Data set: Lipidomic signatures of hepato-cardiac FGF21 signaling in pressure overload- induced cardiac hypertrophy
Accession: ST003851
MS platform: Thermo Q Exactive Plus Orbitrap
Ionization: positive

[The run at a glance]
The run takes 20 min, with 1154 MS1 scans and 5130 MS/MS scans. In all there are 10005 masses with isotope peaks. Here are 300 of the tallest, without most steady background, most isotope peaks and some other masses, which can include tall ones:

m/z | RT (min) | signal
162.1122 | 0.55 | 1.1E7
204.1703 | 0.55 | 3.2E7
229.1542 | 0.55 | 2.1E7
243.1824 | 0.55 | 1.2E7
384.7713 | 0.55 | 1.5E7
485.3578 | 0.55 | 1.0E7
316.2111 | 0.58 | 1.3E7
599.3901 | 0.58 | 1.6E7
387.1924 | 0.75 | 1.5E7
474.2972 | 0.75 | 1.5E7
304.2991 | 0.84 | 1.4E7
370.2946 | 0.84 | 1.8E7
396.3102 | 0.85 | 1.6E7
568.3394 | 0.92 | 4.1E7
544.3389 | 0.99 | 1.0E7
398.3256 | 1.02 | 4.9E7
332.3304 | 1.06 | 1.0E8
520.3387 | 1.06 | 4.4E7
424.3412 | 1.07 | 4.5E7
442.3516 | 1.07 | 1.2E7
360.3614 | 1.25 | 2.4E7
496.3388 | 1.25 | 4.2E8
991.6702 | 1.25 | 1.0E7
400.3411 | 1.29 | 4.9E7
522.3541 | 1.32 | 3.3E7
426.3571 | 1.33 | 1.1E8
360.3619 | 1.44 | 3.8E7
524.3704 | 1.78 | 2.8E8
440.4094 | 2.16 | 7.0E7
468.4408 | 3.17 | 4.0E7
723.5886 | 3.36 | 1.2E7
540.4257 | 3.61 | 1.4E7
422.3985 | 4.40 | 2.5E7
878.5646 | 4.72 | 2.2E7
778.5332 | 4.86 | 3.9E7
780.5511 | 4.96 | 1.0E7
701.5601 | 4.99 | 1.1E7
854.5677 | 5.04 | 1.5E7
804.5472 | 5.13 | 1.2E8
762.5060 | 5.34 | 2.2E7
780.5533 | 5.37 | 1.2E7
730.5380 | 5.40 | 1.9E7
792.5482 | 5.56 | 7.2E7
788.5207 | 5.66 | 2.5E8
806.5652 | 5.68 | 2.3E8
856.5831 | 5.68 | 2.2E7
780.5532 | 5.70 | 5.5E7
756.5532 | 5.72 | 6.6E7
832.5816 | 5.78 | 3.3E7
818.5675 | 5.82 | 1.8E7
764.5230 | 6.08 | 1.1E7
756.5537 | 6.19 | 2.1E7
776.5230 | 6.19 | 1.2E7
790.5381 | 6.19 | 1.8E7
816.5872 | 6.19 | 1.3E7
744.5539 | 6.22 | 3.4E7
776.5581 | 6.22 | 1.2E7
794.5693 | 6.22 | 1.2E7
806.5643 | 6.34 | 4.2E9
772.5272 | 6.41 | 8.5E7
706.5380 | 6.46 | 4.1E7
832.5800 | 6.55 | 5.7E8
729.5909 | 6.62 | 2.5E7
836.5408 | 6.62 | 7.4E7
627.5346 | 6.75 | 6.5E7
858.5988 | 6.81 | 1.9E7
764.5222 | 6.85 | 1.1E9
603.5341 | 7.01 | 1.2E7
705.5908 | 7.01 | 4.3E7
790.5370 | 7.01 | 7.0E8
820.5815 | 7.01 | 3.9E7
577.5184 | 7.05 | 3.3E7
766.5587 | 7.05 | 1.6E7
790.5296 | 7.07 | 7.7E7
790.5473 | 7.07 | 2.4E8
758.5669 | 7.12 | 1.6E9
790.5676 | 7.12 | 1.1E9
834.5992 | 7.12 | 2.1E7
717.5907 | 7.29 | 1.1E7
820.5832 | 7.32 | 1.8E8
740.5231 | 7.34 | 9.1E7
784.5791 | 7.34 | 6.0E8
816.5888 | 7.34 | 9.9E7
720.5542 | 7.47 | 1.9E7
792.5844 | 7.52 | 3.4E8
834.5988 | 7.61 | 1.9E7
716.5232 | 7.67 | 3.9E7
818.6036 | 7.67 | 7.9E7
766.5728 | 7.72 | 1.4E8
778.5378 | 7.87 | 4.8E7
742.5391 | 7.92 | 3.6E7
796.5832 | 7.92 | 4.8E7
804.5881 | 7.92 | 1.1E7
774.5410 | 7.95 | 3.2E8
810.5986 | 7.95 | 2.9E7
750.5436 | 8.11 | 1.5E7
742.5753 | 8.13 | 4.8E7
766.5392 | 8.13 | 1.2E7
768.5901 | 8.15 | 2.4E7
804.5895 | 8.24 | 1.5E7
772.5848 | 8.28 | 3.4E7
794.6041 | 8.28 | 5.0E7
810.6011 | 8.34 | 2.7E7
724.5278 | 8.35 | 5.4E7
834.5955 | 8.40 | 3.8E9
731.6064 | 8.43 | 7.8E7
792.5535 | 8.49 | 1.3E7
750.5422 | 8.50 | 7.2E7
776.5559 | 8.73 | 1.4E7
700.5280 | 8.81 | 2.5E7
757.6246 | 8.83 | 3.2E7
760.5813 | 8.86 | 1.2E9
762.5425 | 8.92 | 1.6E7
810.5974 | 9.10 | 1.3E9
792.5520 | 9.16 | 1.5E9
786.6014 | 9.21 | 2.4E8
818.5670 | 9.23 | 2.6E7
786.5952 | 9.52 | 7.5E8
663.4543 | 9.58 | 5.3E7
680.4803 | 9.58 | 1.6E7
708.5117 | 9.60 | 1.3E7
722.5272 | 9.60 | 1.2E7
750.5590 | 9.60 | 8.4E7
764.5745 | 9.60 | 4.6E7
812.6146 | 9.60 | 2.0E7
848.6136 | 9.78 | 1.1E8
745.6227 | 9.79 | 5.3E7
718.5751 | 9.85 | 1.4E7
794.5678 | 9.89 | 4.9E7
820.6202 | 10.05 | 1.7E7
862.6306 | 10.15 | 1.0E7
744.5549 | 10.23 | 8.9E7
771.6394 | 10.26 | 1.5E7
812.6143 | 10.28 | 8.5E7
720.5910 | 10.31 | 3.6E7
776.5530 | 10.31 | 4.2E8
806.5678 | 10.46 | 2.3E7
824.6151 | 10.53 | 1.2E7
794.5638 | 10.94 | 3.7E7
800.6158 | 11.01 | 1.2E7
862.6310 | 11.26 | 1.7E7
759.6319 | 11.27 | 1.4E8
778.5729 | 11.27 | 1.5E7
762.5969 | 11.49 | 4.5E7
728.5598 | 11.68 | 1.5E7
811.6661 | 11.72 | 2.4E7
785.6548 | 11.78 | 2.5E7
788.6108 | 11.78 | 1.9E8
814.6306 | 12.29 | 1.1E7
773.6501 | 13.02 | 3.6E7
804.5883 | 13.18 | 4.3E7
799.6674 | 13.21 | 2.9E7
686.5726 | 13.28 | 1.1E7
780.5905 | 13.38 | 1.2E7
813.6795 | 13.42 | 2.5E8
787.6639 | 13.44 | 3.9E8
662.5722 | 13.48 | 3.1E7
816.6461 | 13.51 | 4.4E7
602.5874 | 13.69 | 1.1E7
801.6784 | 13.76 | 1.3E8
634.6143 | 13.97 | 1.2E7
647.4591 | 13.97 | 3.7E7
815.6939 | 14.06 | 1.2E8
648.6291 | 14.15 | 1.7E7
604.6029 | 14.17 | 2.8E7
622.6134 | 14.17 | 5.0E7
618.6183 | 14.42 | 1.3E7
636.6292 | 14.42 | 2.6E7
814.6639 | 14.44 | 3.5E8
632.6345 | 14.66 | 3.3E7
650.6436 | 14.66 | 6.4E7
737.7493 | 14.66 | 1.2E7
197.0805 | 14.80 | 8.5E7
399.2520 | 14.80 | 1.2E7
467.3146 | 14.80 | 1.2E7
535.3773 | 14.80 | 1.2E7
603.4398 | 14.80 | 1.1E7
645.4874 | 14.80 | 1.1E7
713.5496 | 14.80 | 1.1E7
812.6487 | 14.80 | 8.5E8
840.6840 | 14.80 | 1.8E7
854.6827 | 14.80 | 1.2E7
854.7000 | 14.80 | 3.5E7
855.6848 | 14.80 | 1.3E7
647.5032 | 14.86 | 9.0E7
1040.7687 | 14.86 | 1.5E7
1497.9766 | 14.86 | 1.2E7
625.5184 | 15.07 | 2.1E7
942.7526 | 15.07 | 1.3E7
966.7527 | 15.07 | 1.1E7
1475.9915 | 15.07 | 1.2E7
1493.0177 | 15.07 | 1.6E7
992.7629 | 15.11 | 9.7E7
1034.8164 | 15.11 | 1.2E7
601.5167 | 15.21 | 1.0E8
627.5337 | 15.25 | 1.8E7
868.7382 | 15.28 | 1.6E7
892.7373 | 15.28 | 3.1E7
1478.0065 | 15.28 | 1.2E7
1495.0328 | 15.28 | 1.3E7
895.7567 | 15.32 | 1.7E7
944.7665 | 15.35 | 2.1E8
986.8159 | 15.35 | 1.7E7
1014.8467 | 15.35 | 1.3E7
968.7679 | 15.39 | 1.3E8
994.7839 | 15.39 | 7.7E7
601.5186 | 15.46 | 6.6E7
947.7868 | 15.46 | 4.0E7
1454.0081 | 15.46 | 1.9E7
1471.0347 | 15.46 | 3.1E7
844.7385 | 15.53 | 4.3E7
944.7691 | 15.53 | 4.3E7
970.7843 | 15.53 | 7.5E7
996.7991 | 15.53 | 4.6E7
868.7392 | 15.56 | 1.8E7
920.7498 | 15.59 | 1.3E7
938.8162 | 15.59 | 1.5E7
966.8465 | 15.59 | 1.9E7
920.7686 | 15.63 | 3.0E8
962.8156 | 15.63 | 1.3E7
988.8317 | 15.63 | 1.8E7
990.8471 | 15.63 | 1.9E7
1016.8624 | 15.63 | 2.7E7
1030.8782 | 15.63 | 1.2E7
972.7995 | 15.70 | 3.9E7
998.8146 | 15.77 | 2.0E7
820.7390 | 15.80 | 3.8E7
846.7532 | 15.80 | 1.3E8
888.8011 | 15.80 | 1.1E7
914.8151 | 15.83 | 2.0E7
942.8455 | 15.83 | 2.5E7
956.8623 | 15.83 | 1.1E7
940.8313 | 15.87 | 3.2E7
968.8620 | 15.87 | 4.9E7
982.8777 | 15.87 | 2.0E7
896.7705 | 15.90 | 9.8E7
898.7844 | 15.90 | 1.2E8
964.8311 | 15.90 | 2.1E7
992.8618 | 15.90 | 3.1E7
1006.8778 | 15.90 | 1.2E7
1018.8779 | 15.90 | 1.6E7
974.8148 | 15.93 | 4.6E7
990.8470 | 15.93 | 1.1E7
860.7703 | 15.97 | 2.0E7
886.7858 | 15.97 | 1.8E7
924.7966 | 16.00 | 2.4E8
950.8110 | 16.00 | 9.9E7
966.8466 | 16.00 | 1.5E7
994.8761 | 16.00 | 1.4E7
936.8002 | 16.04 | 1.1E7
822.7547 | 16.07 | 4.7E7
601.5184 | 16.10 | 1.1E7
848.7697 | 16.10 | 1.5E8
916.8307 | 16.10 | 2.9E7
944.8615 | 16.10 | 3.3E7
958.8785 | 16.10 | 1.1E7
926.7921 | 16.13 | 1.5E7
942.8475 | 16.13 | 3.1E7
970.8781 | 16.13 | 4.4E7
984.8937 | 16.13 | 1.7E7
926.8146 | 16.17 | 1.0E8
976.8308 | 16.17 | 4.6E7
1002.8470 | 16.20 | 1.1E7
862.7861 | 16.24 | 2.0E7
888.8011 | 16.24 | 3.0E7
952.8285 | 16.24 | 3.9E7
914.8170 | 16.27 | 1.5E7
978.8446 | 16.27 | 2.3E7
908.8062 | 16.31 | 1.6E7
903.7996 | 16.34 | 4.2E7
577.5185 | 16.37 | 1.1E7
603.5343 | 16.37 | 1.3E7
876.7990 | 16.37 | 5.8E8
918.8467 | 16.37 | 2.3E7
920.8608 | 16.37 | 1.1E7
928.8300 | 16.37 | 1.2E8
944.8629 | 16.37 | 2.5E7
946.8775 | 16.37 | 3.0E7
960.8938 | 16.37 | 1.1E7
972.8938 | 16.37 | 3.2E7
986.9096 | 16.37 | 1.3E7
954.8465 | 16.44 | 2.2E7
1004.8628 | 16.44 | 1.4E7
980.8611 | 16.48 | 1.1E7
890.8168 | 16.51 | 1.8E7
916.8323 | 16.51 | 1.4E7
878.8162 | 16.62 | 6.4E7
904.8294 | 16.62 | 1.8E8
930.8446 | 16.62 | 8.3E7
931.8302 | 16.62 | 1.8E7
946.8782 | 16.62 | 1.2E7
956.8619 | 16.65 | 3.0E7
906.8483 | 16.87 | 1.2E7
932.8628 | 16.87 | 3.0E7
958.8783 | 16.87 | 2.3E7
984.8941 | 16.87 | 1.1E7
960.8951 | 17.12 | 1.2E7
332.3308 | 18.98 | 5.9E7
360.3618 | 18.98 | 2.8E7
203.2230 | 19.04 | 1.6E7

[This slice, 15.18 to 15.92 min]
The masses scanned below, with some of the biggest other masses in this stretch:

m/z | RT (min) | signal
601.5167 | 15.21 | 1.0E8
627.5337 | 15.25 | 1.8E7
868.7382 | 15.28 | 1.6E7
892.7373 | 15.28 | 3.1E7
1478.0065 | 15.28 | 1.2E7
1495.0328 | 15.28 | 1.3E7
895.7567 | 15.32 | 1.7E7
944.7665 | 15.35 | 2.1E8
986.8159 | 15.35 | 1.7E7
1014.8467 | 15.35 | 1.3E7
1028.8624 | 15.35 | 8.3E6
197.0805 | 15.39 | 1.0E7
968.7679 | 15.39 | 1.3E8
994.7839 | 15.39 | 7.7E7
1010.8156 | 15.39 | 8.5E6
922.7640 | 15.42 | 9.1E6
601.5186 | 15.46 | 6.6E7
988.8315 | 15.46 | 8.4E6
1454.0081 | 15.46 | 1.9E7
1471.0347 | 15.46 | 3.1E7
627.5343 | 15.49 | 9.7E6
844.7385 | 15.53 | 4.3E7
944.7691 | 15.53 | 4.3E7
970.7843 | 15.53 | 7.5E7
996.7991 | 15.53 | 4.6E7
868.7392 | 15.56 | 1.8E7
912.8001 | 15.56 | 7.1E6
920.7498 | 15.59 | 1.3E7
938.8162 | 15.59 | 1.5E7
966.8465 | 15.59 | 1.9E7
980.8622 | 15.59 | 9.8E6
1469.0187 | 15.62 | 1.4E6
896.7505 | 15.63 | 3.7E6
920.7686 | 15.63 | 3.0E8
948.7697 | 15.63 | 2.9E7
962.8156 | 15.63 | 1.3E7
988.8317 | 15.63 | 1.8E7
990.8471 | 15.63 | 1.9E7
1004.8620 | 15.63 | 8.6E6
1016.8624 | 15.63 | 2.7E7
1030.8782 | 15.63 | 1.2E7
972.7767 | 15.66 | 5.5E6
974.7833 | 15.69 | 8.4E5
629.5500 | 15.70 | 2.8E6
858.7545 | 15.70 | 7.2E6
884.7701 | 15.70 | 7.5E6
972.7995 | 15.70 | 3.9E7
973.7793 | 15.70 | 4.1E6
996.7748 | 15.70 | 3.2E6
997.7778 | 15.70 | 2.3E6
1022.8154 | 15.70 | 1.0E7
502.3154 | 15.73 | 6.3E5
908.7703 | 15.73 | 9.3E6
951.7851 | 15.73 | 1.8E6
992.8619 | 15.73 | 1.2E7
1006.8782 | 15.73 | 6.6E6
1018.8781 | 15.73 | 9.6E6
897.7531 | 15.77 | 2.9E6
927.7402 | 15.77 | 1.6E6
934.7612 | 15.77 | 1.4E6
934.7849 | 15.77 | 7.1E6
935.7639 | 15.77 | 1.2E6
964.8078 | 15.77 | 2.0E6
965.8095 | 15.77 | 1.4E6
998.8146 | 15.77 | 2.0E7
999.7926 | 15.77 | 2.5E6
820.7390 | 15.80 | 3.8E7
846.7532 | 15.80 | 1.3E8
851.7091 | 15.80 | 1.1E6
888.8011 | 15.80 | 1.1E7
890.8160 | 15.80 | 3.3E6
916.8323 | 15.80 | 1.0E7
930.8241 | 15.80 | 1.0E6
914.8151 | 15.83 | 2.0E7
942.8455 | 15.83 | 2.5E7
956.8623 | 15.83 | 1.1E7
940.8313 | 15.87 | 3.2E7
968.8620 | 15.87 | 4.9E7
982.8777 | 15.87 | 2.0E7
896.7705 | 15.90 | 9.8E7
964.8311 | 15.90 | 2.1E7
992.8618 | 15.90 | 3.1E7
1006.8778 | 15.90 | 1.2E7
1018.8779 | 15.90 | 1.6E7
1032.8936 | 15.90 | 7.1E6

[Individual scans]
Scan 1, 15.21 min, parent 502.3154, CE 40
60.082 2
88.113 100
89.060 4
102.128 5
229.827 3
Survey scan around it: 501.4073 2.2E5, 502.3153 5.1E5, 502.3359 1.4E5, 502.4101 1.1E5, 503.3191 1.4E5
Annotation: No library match. Candidate ion formulas, none certain: C29H44NO6+, score 0.77. Small ions: 88.113 C5H14N+.

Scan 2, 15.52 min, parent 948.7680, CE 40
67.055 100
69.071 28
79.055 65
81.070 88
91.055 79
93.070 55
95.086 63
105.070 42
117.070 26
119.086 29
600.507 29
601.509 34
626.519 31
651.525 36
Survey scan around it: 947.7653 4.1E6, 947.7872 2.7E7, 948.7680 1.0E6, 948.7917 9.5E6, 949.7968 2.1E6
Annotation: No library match. No formula scored well. Small ions: 119.086 C9H11+, 117.070 C9H9+, 105.070 C8H9+, 95.086 C7H11+, 93.070 C7H9+, 91.055 C7H7+, 81.070 C6H9+, 79.055 C6H7+, 69.071 C5H9+, 67.055 C5H7+. The spectrum may be mixed.

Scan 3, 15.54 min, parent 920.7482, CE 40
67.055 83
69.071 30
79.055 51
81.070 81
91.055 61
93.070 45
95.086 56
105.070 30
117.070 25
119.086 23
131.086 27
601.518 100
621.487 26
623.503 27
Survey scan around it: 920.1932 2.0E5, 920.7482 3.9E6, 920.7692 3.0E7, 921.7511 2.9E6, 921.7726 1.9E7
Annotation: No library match. No formula scored well. Small ions: 131.086 C10H11+, 119.086 C9H11+, 117.070 C9H9+, 105.070 C8H9+, 95.086 C7H11+, 93.070 C7H9+, 91.055 C7H7+, 81.070 C6H9+, 79.055 C6H7+, 69.071 C5H9+, 67.055 C5H7+. The spectrum may be mixed.

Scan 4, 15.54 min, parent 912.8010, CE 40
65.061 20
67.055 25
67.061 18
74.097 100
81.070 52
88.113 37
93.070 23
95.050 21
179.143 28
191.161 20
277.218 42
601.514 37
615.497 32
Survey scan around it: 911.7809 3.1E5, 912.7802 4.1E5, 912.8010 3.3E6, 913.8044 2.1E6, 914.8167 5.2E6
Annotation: Best ion formula, uncertain: C58H106NO6+. (p = 0.80).
Peak assignments: 615.497: C39H67O5+ | 277.218: C18H29O2+ | 179.143: C12H19O+ | 95.050: C6H7O+ | 93.070: C7H9+ | 81.070: C6H9+ | 67.055: C5H7+

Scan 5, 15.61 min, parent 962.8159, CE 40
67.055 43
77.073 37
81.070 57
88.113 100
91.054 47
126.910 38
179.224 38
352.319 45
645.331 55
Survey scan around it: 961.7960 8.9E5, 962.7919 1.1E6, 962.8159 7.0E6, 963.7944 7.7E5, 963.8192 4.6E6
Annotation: Best ion formula, uncertain: C62H108NO6+. (p = 0.81).
Peak assignments: 91.054: C7H7+ | 81.070: C6H9+ | 67.055: C5H7+

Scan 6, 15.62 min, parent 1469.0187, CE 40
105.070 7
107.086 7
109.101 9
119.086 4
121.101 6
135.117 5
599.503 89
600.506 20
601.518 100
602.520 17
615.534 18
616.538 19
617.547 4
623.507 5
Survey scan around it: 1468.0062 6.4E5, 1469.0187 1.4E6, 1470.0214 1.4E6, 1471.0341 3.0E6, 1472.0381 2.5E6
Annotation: Best ion formula, uncertain: C81H148NO17P2+. This ion alone may not settle the call. Much of the strong signal is not assigned to this ion.

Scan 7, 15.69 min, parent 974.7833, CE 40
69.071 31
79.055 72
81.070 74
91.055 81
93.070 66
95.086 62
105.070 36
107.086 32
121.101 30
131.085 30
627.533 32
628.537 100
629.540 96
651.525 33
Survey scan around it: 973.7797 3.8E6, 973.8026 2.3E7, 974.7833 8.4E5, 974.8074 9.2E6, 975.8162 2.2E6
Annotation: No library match. No formula scored well. Small ions: 131.085 C10H11+, 121.101 C9H13+, 107.086 C8H11+, 105.070 C8H9+, 95.086 C7H11+, 93.070 C7H9+, 91.055 C7H7+, 81.070 C6H9+, 79.055 C6H7+, 69.071 C5H9+. The spectrum may be mixed.

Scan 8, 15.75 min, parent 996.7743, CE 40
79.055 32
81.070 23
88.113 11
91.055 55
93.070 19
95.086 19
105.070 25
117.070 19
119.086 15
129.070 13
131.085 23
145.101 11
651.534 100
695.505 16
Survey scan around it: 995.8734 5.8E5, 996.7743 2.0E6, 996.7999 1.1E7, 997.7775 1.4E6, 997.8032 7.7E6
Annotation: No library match. No formula scored well. Small ions: 145.101 C11H13+, 131.085 C10H11+, 129.070 C10H9+, 119.086 C9H11+, 117.070 C9H9+, 105.070 C8H9+, 95.086 C7H11+, 93.070 C7H9+, 91.055 C7H7+, 88.113 C5H14N+, 81.070 C6H9+, 79.055 C6H7+. The spectrum may be mixed.

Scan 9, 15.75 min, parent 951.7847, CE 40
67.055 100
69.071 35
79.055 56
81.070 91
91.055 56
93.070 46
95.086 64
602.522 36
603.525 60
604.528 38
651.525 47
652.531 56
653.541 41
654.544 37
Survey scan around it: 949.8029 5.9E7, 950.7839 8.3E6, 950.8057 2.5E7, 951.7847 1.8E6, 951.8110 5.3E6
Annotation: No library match. No formula scored well. Small ions: 95.086 C7H11+, 93.070 C7H9+, 91.055 C7H7+, 81.070 C6H9+, 79.055 C6H7+, 69.071 C5H9+, 67.055 C5H7+. The spectrum may be mixed.

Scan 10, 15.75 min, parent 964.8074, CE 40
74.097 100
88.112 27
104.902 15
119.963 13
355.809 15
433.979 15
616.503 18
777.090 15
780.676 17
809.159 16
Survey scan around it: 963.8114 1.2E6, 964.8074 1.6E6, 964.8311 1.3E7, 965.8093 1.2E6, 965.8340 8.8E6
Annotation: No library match. No formula scored well. Small ions: 88.112 C5H14N+, 74.097 C4H12N+. The spectrum may be mixed.

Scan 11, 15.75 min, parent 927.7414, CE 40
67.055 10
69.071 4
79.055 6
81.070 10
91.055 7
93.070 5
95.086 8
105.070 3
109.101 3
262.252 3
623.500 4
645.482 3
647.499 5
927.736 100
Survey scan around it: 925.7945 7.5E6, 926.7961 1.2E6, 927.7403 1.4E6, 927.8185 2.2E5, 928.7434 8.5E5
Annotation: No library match. No formula scored well. Small ions: 109.101 C8H13+, 105.070 C8H9+, 95.086 C7H11+, 93.070 C7H9+, 91.055 C7H7+, 81.070 C6H9+, 79.055 C6H7+, 69.071 C5H9+, 67.055 C5H7+.

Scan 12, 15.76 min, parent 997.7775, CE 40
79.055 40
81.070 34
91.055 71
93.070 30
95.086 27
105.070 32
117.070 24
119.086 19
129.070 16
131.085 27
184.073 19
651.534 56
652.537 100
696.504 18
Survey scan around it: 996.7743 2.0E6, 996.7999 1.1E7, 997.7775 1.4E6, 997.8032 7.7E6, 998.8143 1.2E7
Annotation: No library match. No formula scored well. Small ions: 131.085 C10H11+, 129.070 C10H9+, 119.086 C9H11+, 117.070 C9H9+, 105.070 C8H9+, 95.086 C7H11+, 93.070 C7H9+, 91.055 C7H7+, 81.070 C6H9+, 79.055 C6H7+. The spectrum may be mixed.

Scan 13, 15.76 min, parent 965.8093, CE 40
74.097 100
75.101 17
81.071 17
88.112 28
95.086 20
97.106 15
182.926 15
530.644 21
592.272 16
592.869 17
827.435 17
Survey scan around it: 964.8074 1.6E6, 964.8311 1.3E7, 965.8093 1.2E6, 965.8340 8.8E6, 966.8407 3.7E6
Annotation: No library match. No formula scored well. Small ions: 95.086 C7H11+, 88.112 C5H14N+, 81.071 C6H9+, 74.097 C4H12N+. The spectrum may be mixed.

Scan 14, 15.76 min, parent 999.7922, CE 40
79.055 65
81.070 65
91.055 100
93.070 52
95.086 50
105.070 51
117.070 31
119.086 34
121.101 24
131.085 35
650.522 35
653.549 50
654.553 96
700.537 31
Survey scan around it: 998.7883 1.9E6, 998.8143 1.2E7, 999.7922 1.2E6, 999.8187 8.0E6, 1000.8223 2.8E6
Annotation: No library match. No formula scored well. Small ions: 131.085 C10H11+, 121.101 C9H13+, 119.086 C9H11+, 117.070 C9H9+, 105.070 C8H9+, 95.086 C7H11+, 93.070 C7H9+, 91.055 C7H7+, 81.070 C6H9+, 79.055 C6H7+. The spectrum may be mixed.

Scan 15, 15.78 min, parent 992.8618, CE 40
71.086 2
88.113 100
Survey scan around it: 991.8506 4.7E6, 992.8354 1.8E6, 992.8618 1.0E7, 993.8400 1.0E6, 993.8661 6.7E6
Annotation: Best ion formula, uncertain: C64H114NO6+. A better scan would help confirm this. (p = 0.73)

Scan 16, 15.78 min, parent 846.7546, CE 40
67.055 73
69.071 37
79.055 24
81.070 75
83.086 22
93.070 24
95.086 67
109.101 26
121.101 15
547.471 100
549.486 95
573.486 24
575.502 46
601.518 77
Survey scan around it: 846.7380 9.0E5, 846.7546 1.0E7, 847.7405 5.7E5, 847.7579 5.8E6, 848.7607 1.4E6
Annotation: triacylglycerol; TG 50:3; C53H96O6; [M+NH4]+.
Peak assignments: 601.518: C39H69O4+ | 575.502: C37H67O4+ | 573.486: C37H65O4+ | 549.486: C35H65O4+ | 547.471: C35H63O4+ | 121.101: C9H13+ | 109.101: C8H13+ | 95.086: C7H11+ | 93.070: C7H9+ | 83.086: C6H11+ | 81.070: C6H9+ | 79.055: C6H7+ | 69.071: C5H9+ | 67.055: C5H7+

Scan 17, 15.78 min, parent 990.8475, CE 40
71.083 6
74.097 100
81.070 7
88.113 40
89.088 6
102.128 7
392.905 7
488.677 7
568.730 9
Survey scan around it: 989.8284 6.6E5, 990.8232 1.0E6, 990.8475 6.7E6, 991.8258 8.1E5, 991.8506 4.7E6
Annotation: Best ion formula, uncertain: C64H112NO6+. (p = 0.86). Likely class: Glycerolipids.
Peak assignments: 81.070: C6H9+

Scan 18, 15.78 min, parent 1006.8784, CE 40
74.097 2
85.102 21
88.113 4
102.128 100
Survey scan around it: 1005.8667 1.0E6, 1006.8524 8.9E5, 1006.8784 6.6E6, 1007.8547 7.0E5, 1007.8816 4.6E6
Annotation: Best ion formula, uncertain: C65H116NO6+. (p = 0.79).
Peak assignments: 85.102: C6H13+

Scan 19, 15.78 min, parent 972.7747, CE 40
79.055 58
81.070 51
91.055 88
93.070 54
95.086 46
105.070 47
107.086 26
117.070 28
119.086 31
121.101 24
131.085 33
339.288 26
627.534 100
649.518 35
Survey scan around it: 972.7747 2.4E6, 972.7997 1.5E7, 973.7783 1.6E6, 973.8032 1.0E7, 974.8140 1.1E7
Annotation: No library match. No formula scored well. Small ions: 131.085 C10H11+, 121.101 C9H13+, 119.086 C9H11+, 117.070 C9H9+, 107.086 C8H11+, 105.070 C8H9+, 95.086 C7H11+, 93.070 C7H9+, 91.055 C7H7+, 81.070 C6H9+, 79.055 C6H7+. The spectrum may be mixed.

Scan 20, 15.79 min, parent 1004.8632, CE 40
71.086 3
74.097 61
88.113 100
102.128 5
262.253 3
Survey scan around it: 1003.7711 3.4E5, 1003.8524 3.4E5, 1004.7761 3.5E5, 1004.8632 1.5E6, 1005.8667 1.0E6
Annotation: Best ion formula, uncertain: C65H114NO6+. (p = 0.82)

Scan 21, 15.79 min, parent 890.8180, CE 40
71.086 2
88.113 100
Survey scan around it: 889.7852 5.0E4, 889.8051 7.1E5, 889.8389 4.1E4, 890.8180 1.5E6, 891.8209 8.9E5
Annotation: Best ion formula, uncertain: C56H108NO6+. (p = 0.86)

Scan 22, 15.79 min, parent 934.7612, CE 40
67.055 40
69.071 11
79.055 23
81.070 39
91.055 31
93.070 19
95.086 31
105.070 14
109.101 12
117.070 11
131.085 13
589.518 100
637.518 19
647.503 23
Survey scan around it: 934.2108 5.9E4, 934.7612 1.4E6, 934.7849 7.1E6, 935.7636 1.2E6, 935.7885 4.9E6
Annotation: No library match. No formula scored well. Small ions: 131.085 C10H11+, 117.070 C9H9+, 109.101 C8H13+, 105.070 C8H9+, 95.086 C7H11+, 93.070 C7H9+, 91.055 C7H7+, 81.070 C6H9+, 79.055 C6H7+, 69.071 C5H9+, 67.055 C5H7+. The spectrum may be mixed.

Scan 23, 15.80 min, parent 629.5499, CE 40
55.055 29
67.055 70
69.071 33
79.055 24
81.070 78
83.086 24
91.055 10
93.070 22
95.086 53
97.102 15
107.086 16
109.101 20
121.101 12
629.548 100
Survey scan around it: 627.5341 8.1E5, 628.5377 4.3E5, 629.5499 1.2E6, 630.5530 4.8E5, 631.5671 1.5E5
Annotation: Best ion formula, uncertain: C41H73O4+. (p = 0.74).
Peak assignments: 629.548: precursor | 121.101: C9H13+ | 109.101: C8H13+ | 107.086: C8H11+ | 97.102: C7H13+ | 95.086: C7H11+ | 93.070: C7H9+ | 91.055: C7H7+ | 83.086: C6H11+ | 81.070: C6H9+ | 79.055: C6H7+ | 69.071: C5H9+ | 67.055: C5H7+ | 55.055: C4H7+

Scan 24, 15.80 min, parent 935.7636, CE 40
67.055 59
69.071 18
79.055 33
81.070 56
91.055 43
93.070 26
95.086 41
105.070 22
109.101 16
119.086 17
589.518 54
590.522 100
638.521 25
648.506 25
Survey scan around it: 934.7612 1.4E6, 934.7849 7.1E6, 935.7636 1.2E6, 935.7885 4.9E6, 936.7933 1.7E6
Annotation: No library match. No formula scored well. Small ions: 119.086 C9H11+, 109.101 C8H13+, 105.070 C8H9+, 95.086 C7H11+, 93.070 C7H9+, 91.055 C7H7+, 81.070 C6H9+, 79.055 C6H7+, 69.071 C5H9+, 67.055 C5H7+. The spectrum may be mixed.

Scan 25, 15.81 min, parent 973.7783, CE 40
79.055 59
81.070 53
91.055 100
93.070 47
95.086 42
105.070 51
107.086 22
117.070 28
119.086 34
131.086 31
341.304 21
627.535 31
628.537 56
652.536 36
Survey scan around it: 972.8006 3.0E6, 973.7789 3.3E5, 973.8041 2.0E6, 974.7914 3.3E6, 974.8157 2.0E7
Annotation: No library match. No formula scored well. Small ions: 131.086 C10H11+, 119.086 C9H11+, 117.070 C9H9+, 107.086 C8H11+, 105.070 C8H9+, 95.086 C7H11+, 93.070 C7H9+, 91.055 C7H7+, 81.070 C6H9+, 79.055 C6H7+. The spectrum may be mixed.

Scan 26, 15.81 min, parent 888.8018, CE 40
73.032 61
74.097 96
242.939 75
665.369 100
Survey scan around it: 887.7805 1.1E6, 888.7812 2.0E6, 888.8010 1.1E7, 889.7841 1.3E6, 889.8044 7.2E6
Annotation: Best ion formula, uncertain: C56H106NO6+. Much of the strong signal is not assigned to this ion.

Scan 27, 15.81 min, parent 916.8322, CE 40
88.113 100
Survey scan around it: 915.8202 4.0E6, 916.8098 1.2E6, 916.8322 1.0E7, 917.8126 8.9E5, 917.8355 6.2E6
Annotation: Best ion formula, uncertain: C58H110NO6+. (p = 0.83)

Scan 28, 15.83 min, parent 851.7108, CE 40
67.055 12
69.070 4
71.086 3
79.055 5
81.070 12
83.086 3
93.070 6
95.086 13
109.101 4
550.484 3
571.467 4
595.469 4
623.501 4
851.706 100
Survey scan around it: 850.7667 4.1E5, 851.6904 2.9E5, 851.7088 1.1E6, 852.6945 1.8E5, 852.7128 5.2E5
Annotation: Elutes with scan 16, and the two masses fit one molecule, C53H96O6, as [M+NH4]+ there and [M+Na]+ here. From this scan alone: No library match. No formula scored well. Small ions: 109.101 C8H13+, 95.086 C7H11+, 93.070 C7H9+, 83.086 C6H11+, 81.070 C6H9+, 79.055 C6H7+, 71.086 C5H11+, 69.070 C5H9+, 67.055 C5H7+.

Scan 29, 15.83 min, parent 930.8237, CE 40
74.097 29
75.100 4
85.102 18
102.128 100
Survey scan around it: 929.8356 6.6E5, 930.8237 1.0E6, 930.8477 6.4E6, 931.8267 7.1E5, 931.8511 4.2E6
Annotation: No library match. No formula scored well. Small ions: 102.128 C6H16N+, 85.102 C6H13+, 74.097 C4H12N+. The spectrum may be mixed.

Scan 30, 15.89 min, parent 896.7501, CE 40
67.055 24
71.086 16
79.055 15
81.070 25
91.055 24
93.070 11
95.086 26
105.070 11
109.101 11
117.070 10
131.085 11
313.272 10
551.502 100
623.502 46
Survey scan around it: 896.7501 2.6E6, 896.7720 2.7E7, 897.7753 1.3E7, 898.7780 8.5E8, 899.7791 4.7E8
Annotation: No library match. No formula scored well. Small ions: 131.085 C10H11+, 117.070 C9H9+, 109.101 C8H13+, 105.070 C8H9+, 95.086 C7H11+, 93.070 C7H9+, 91.055 C7H7+, 81.070 C6H9+, 79.055 C6H7+, 71.086 C5H11+, 67.055 C5H7+. The spectrum may be mixed.

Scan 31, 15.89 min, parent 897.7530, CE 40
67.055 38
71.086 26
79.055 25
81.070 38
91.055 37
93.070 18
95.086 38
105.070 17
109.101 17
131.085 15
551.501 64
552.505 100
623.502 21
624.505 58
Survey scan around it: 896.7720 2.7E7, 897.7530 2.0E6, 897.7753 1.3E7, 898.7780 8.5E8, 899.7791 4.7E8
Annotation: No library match. No formula scored well. Small ions: 131.085 C10H11+, 109.101 C8H13+, 105.070 C8H9+, 95.086 C7H11+, 93.070 C7H9+, 91.055 C7H7+, 81.070 C6H9+, 79.055 C6H7+, 71.086 C5H11+, 67.055 C5H7+. The spectrum may be mixed.

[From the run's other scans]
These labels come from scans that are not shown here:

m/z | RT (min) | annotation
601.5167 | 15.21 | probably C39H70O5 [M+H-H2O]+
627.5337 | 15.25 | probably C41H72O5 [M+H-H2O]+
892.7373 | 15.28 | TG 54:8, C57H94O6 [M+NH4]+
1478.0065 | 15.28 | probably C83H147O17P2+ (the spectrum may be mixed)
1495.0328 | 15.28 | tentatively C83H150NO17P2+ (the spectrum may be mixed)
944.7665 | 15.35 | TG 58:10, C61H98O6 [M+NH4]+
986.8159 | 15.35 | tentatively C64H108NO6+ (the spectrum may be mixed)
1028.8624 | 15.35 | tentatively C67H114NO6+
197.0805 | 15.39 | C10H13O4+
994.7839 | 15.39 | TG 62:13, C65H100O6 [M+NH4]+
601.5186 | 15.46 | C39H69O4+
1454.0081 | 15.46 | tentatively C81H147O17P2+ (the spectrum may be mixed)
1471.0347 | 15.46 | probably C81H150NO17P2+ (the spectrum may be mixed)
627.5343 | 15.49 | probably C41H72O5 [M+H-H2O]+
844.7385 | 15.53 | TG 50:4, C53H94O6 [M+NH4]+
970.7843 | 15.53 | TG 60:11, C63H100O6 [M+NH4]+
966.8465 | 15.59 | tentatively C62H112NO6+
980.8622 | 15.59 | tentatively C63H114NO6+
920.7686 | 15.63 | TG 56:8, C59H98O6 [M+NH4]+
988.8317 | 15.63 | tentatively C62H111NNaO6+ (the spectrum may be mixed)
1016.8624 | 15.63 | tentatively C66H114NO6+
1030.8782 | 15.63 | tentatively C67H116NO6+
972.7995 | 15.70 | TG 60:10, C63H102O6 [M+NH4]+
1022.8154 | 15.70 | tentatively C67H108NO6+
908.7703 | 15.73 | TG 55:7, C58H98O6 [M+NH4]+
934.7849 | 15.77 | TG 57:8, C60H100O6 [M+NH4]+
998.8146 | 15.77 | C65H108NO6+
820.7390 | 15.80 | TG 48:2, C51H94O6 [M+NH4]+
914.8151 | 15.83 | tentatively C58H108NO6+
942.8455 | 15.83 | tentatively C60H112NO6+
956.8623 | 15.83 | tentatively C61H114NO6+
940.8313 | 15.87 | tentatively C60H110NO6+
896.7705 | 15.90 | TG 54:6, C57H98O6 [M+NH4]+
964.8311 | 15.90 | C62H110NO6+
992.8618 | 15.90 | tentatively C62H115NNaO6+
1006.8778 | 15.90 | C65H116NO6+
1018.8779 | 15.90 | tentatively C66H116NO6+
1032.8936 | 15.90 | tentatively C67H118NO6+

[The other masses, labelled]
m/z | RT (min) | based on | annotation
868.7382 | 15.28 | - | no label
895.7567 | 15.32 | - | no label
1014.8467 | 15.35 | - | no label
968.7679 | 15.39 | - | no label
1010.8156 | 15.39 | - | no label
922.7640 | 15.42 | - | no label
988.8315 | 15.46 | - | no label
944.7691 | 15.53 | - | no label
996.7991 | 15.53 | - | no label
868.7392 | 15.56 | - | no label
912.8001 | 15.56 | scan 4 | tentatively C58H106NO6+
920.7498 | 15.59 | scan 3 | no label
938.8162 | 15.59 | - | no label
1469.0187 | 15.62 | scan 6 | tentatively C81H148NO17P2+ (the spectrum may be mixed)
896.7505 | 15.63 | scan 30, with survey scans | probably an isotope peak of 894.7552
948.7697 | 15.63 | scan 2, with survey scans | probably an isotope peak of 946.7768
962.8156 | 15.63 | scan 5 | tentatively C62H108NO6+
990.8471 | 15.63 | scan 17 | tentatively C64H112NO6+
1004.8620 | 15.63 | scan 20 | tentatively C65H114NO6+
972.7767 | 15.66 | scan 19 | no label
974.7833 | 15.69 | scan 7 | no label
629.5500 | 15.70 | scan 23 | tentatively C41H73O4+
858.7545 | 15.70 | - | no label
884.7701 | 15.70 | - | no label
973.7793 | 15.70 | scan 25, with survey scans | probably an isotope peak of 972.7767
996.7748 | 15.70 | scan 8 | no label
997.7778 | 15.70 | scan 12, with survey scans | probably an isotope peak of 996.7748
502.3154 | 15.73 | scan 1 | no label
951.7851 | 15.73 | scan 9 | no label
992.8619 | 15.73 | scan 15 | tentatively C64H114NO6+
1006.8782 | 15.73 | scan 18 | tentatively C65H116NO6+
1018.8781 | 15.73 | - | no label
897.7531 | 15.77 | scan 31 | no label
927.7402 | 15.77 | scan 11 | no label
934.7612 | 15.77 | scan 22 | no label
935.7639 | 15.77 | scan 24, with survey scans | probably an isotope peak of 934.7612
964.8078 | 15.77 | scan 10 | no label
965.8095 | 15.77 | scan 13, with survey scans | probably an isotope peak of 964.8078
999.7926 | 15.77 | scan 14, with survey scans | probably an isotope peak of 998.7892
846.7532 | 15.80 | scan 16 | TG 50:3, C53H96O6 [M+NH4]+
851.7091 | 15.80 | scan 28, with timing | probably [M+Na]+ of the molecule that gives 846.7532 (TG 50:3)
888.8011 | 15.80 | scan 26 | tentatively C56H106NO6+ (the spectrum may be mixed)
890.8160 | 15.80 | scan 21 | tentatively C56H108NO6+
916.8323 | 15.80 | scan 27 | tentatively C58H110NO6+
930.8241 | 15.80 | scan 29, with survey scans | probably an isotope peak of 928.8314
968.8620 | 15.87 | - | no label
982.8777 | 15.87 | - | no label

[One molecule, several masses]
- At 15.80 min, 2 masses probably come from one molecule, TG 50:3 (C53H96O6): 846.7532 [M+NH4]+ and 851.7091 [M+Na]+.